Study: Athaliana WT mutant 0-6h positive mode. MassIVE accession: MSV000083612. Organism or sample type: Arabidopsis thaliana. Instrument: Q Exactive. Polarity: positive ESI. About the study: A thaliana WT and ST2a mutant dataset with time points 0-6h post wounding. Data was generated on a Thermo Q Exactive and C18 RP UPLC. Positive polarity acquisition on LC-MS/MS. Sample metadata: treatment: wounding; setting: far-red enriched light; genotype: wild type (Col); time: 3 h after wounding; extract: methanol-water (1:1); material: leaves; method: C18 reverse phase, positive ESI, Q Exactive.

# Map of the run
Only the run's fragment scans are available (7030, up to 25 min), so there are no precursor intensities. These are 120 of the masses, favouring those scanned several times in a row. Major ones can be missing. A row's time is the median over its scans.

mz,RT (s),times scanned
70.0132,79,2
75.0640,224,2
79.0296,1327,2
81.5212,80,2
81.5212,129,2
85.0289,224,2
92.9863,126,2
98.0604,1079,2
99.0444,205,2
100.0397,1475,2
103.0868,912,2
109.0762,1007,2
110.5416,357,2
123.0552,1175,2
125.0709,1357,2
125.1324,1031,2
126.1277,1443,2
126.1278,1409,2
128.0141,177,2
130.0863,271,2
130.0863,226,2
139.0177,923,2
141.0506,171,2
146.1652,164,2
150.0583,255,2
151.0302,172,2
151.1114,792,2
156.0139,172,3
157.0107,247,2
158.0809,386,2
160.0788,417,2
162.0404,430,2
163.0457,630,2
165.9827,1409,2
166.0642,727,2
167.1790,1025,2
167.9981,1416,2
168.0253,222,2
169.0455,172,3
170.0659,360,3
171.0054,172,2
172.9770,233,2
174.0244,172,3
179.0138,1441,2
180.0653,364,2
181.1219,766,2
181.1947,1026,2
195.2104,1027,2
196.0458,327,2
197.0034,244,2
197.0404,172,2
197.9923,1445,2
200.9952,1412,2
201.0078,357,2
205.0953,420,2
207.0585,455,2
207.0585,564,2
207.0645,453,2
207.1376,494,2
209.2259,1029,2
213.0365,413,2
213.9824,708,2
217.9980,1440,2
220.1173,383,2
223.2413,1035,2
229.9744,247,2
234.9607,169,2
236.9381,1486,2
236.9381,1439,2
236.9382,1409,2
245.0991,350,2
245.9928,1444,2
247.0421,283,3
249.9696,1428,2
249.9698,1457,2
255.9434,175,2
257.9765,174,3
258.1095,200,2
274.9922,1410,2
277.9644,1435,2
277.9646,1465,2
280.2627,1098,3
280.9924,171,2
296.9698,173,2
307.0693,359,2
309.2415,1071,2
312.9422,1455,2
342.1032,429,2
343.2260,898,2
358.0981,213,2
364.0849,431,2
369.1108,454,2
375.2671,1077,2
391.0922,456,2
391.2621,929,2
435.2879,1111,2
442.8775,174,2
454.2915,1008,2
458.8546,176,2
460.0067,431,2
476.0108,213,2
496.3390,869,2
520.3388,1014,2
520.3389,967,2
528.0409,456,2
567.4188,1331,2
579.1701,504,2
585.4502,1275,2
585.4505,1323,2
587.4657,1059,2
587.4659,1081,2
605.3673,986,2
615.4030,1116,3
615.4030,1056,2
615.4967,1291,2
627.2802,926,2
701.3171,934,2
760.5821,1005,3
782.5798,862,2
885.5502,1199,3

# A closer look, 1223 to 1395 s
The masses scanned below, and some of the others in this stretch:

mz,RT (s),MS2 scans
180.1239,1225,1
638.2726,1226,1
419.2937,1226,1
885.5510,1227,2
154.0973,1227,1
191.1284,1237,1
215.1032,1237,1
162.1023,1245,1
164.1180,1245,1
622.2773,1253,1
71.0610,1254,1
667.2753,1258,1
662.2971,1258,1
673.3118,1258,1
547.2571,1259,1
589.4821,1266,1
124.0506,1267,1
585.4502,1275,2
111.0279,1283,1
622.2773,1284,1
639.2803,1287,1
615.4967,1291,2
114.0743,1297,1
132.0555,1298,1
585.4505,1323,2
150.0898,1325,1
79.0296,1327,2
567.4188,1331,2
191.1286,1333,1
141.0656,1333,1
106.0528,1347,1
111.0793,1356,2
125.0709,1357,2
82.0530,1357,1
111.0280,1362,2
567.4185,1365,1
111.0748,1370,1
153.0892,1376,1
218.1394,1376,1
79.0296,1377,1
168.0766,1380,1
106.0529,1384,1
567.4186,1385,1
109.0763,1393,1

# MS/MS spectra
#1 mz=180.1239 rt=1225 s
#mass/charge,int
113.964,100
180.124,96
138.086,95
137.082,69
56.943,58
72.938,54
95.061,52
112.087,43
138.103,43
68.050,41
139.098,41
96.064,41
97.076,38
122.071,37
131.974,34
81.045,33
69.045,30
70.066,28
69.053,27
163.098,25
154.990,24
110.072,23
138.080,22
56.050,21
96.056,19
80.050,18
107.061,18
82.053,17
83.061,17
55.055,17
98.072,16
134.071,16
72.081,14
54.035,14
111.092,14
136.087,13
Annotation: Ion formula probably C8H14N5+. Estimated probability 0.81.
Peak formulas, by exact mass: m/z 180.124 C8H14N5+ (precursor); m/z 163.098 C8H11N4+ (loss of NH3); m/z 139.098 C6H11N4+ (loss of C2H3N); m/z 138.103 C7H12N3+ (loss of CH2N2); m/z 137.082 C6H9N4+ (loss of C2H5N); m/z 136.087 C7H10N3+ (loss of CH4N2); m/z 134.071 C7H8N3+ (loss of CH6N2); m/z 122.071 C6H8N3+ (loss of C2H6N2); m/z 112.087 C5H10N3+ (loss of C3H4N2); m/z 111.092 C6H11N2+ (loss of C2H3N3); m/z 110.072 C5H8N3+ (loss of C3H6N2); m/z 107.061 C6H7N2+ (loss of C2H7N3); m/z 98.072 C4H8N3+ (loss of C4H6N2); m/z 97.076 C5H9N2+ (loss of C3H5N3); m/z 96.056 C4H6N3+ (loss of C4H8N2); m/z 95.061 C5H7N2+ (loss of C3H7N3); m/z 83.061 C4H7N2+ (loss of C4H7N3); m/z 81.045 C4H5N2+ (loss of C4H9N3); m/z 80.050 C5H6N+; m/z 72.081 C4H10N+; m/z 70.066 C4H8N+; m/z 69.045 C3H5N2+; m/z 68.050 C4H6N+; m/z 56.050 C3H6N+; m/z 55.055 C4H7+; m/z 54.035 C3H4N+

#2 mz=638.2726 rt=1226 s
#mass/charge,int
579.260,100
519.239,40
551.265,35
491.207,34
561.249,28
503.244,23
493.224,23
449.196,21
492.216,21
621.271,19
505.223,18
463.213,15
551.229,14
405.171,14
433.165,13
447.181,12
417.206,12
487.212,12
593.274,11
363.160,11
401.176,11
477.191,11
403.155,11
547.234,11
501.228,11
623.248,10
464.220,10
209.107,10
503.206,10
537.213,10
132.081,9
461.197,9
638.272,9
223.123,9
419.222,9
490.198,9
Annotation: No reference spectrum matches. No formula scored well. Precursor loses C6H10O4 to 492.216. By mass alone: 132.081 C9H10N+.

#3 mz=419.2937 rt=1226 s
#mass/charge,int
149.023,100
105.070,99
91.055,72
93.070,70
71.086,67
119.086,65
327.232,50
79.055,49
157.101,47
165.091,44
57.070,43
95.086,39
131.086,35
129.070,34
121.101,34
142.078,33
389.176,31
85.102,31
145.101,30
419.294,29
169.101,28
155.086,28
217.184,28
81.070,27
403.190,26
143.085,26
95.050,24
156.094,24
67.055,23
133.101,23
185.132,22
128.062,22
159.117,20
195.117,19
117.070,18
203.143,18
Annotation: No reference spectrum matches. No formula scored well. By mass alone: 169.101 C13H13+, 159.117 C12H15+, 157.101 C12H13+, 155.086 C12H11+, 145.101 C11H13+, 143.085 C11H11+, 133.101 C10H13+, 131.086 C10H11+, 129.070 C10H9+, 121.101 C9H13+, 119.086 C9H11+, 117.070 C9H9+, 105.070 C8H9+, 95.086 C7H11+, 95.050 C6H7O+, 93.070 C7H9+, 91.055 C7H7+, 85.102 C6H13+, 81.070 C6H9+, 79.055 C6H7+, 71.086 C5H11+, 67.055 C5H7+, 57.070 C4H9+. Commonly read as 91.055 (benzyl or tropylium), though other structures fit.

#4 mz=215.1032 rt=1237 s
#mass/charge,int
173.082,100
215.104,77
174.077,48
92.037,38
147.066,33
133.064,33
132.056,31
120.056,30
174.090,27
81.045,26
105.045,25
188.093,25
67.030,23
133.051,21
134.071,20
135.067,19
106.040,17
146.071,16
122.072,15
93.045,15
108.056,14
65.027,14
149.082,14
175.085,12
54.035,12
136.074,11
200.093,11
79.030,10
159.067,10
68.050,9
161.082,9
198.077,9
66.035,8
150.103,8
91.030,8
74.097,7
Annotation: Ion formula probably C10H11N6+. Another ion of the same compound would help confirm this. Estimated probability 0.87.
Peak formulas, by exact mass: m/z 215.104 C10H11N6+ (precursor); m/z 198.077 C10H8N5+ (loss of NH3); m/z 188.093 C9H10N5+ (loss of HCN); m/z 174.090 C9H10N4+•; m/z 174.077 C8H8N5+ (loss of C2H3N); m/z 173.082 C9H9N4+ (loss of CH2N2); m/z 161.082 C8H9N4+ (loss of C2H2N2); m/z 159.067 C8H7N4+ (loss of C2H4N2); m/z 149.082 C7H9N4+ (loss of C3H2N2); m/z 147.066 C7H7N4+ (loss of C3H4N2); m/z 146.071 C8H8N3+ (loss of C2H3N3); m/z 136.074 C6H8N4+•; m/z 135.067 C6H7N4+ (loss of C4H4N2); m/z 134.071 C7H8N3+ (loss of C3H3N3); m/z 133.064 C7H7N3+•; m/z 133.051 C6H5N4+ (loss of C4H6N2); m/z 132.056 C7H6N3+ (loss of C3H5N3); m/z 122.072 C6H8N3+ (loss of C4H3N3); m/z 120.056 C6H6N3+ (loss of C4H5N3); m/z 108.056 C5H6N3+; m/z 106.040 C5H4N3+; m/z 105.045 C6H5N2+; m/z 93.045 C5H5N2+; m/z 92.037 C5H4N2+•; m/z 91.030 C5H3N2+; m/z 81.045 C4H5N2+; m/z 79.030 C4H3N2+; m/z 68.050 C4H6N+; m/z 67.030 C3H3N2+; m/z 66.035 C4H4N+; m/z 65.027 C4H3N+•; m/z 54.035 C3H4N+

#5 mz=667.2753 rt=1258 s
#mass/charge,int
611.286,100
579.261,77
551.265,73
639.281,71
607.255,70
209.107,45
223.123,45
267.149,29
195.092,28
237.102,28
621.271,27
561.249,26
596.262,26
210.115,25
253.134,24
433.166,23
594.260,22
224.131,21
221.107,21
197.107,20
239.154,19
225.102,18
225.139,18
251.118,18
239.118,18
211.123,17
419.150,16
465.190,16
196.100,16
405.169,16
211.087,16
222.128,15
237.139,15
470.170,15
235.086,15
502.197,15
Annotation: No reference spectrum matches. Candidate ion formulas, none certain: C37H39N4O8+ 0.15. Precursor loses CH2O2 to 621.271, C2H4O2 to 607.255.

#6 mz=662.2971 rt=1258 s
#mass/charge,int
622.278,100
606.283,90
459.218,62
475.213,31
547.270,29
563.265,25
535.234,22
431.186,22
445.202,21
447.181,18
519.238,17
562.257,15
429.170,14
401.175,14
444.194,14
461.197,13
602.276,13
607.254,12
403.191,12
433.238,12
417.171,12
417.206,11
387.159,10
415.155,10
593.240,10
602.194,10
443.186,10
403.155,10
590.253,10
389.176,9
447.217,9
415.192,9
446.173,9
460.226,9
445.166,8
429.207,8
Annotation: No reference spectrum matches. Candidate ion formulas, none certain: C37H44NO10+ 0.09.

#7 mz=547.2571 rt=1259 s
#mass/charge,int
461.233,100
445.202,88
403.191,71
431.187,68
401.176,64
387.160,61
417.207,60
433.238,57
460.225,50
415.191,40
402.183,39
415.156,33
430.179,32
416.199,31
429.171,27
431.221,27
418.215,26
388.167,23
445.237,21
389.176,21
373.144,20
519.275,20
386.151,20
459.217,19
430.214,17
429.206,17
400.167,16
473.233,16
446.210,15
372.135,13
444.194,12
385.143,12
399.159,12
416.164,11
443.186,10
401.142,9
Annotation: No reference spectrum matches. Candidate ion formulas, none certain: C33H36N2NaO4+ 0.28.

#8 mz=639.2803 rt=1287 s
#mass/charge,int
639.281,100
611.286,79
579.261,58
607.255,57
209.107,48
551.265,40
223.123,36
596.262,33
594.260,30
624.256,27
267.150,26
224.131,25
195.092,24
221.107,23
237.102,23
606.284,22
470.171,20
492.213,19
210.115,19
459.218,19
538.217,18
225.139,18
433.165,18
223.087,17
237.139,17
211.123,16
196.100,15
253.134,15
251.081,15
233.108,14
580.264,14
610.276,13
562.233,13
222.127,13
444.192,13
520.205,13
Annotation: C36H39N4O7+; most likely C36H38N4O7 as [M+H]+. No structure assigned. Estimated probability 0.80.
Peak formulas, by exact mass: m/z 639.281 C36H39N4O7+ (precursor); m/z 611.286 C35H39N4O6+ (loss of CO); m/z 607.255 C35H35N4O6+ (loss of CH4O); m/z 594.260 C35H36N3O6+ (loss of CH3NO); m/z 579.261 C34H35N4O5+ (loss of C2H4O2); m/z 520.205 C35H26N3O2+; m/z 492.213 C27H30N3O6+; m/z 470.171 C27H24N3O5+; m/z 444.192 C26H26N3O4+; m/z 267.150 C17H19N2O+; m/z 253.134 C16H17N2O+; m/z 251.081 C15H11N2O2+; m/z 237.139 C16H17N2+; m/z 237.102 C15H13N2O+; m/z 233.108 C16H13N2+; m/z 225.139 C15H17N2+; m/z 224.131 C15H16N2+•; m/z 223.123 C15H15N2+; m/z 223.087 C14H11N2O+; m/z 221.107 C15H13N2+; m/z 211.123 C14H15N2+; m/z 210.115 C14H14N2+•; m/z 209.107 C14H13N2+; m/z 196.100 C13H12N2+•; m/z 195.092 C13H11N2+

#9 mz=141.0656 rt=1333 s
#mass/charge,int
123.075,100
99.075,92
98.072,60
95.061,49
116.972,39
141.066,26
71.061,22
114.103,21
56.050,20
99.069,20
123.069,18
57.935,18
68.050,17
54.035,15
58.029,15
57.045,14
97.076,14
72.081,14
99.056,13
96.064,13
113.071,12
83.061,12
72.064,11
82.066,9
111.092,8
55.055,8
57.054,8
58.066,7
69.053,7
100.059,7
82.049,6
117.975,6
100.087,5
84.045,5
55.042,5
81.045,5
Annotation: C6H9N2O2+; most likely C6H8N2O2 as [M+H]+. No structure assigned.

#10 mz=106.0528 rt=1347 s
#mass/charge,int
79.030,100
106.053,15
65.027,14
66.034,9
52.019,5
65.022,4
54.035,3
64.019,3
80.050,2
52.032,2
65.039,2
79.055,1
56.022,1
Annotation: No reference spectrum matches. No formula scored well. By mass alone: 79.030 C4H3N2+, 66.034 C4H4N+.

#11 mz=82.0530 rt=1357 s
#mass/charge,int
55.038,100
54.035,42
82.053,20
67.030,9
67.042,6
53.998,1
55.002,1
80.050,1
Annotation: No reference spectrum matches. No formula scored well. By mass alone: 67.030 C3H3N2+, 54.035 C3H4N+.

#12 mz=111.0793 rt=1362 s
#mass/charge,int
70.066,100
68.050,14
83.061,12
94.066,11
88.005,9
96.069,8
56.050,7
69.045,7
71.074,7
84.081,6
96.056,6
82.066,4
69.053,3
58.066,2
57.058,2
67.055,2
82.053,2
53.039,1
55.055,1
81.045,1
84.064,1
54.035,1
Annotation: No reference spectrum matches. No formula scored well. By mass alone: 96.056 C4H6N3+, 83.061 C4H7N2+, 70.066 C4H8N+, 69.045 C3H5N2+, 68.050 C4H6N+, 56.050 C3H6N+. Commonly read as 70.066 (proline immonium), though other structures fit.

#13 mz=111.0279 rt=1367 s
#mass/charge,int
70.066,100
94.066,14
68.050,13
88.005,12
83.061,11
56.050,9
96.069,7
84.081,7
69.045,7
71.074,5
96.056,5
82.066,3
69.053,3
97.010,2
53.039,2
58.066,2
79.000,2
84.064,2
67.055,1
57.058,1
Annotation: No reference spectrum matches. No formula scored well. By mass alone: 56.050 C3H6N+.

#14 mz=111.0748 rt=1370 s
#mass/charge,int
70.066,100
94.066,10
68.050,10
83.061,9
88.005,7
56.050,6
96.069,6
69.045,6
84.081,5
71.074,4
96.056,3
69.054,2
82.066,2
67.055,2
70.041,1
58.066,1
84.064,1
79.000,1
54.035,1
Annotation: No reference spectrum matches. No formula scored well.

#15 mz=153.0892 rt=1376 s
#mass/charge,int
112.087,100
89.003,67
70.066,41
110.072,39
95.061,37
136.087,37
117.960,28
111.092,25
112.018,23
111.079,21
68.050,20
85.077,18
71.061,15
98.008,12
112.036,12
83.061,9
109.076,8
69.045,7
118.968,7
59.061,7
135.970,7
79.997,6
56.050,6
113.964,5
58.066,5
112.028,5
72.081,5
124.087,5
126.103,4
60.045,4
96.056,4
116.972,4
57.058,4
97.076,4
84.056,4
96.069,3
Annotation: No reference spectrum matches. No formula scored well. Precursor loses C2H2O to 111.079. By mass alone: 136.087 C7H10N3+, 112.087 C5H10N3+, 111.092 C6H11N2+, 110.072 C5H8N3+, 109.076 C6H9N2+, 95.061 C5H7N2+, 85.077 C4H9N2+, 83.061 C4H7N2+, 59.061 C2H7N2+, 58.066 C3H8N+. Commonly read as 110.072 (histidine immonium), though other structures fit.

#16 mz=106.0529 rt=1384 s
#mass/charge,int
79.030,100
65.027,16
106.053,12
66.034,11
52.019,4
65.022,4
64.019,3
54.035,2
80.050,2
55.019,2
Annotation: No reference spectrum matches. No formula scored well. By mass alone: 79.030 C4H3N2+, 66.034 C4H4N+.

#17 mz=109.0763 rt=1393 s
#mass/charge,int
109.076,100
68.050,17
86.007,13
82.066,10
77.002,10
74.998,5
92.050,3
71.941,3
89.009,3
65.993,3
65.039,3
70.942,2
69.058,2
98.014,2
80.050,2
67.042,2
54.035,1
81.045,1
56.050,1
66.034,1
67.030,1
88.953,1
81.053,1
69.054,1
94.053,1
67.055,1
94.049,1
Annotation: The ion is C6H9N2+. May be an in-source fragment.

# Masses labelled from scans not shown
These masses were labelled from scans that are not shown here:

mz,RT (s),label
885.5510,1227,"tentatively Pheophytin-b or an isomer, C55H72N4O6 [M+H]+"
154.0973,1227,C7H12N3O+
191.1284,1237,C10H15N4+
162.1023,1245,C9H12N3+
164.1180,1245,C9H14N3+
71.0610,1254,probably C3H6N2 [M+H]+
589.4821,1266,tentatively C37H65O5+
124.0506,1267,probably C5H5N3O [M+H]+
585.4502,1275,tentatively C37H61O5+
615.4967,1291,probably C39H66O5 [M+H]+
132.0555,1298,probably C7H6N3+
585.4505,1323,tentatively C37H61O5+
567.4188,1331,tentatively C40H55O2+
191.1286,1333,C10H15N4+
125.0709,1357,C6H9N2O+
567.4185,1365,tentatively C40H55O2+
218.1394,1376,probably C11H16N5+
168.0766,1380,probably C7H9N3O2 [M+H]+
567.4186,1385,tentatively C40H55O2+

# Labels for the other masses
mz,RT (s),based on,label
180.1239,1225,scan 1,tentatively C8H14N5+
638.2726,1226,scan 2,unknown
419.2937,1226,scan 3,unknown
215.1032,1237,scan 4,tentatively C10H11N6+
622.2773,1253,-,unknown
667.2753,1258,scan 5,unknown
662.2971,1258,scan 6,unknown
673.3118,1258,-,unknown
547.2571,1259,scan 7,unknown
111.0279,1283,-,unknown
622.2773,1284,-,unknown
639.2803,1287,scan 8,probably C36H38N4O7 [M+H]+
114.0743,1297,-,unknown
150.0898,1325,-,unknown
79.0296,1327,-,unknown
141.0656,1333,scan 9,probably C6H8N2O2 [M+H]+
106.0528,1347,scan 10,unknown
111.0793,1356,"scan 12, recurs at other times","unknown (perhaps background, or a peak's tail)"
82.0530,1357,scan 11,unknown
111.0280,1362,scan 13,unknown
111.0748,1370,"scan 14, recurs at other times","unknown (perhaps background, or a peak's tail)"
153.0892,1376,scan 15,unknown
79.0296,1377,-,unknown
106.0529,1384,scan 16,unknown
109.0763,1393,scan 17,probably C6H9N2+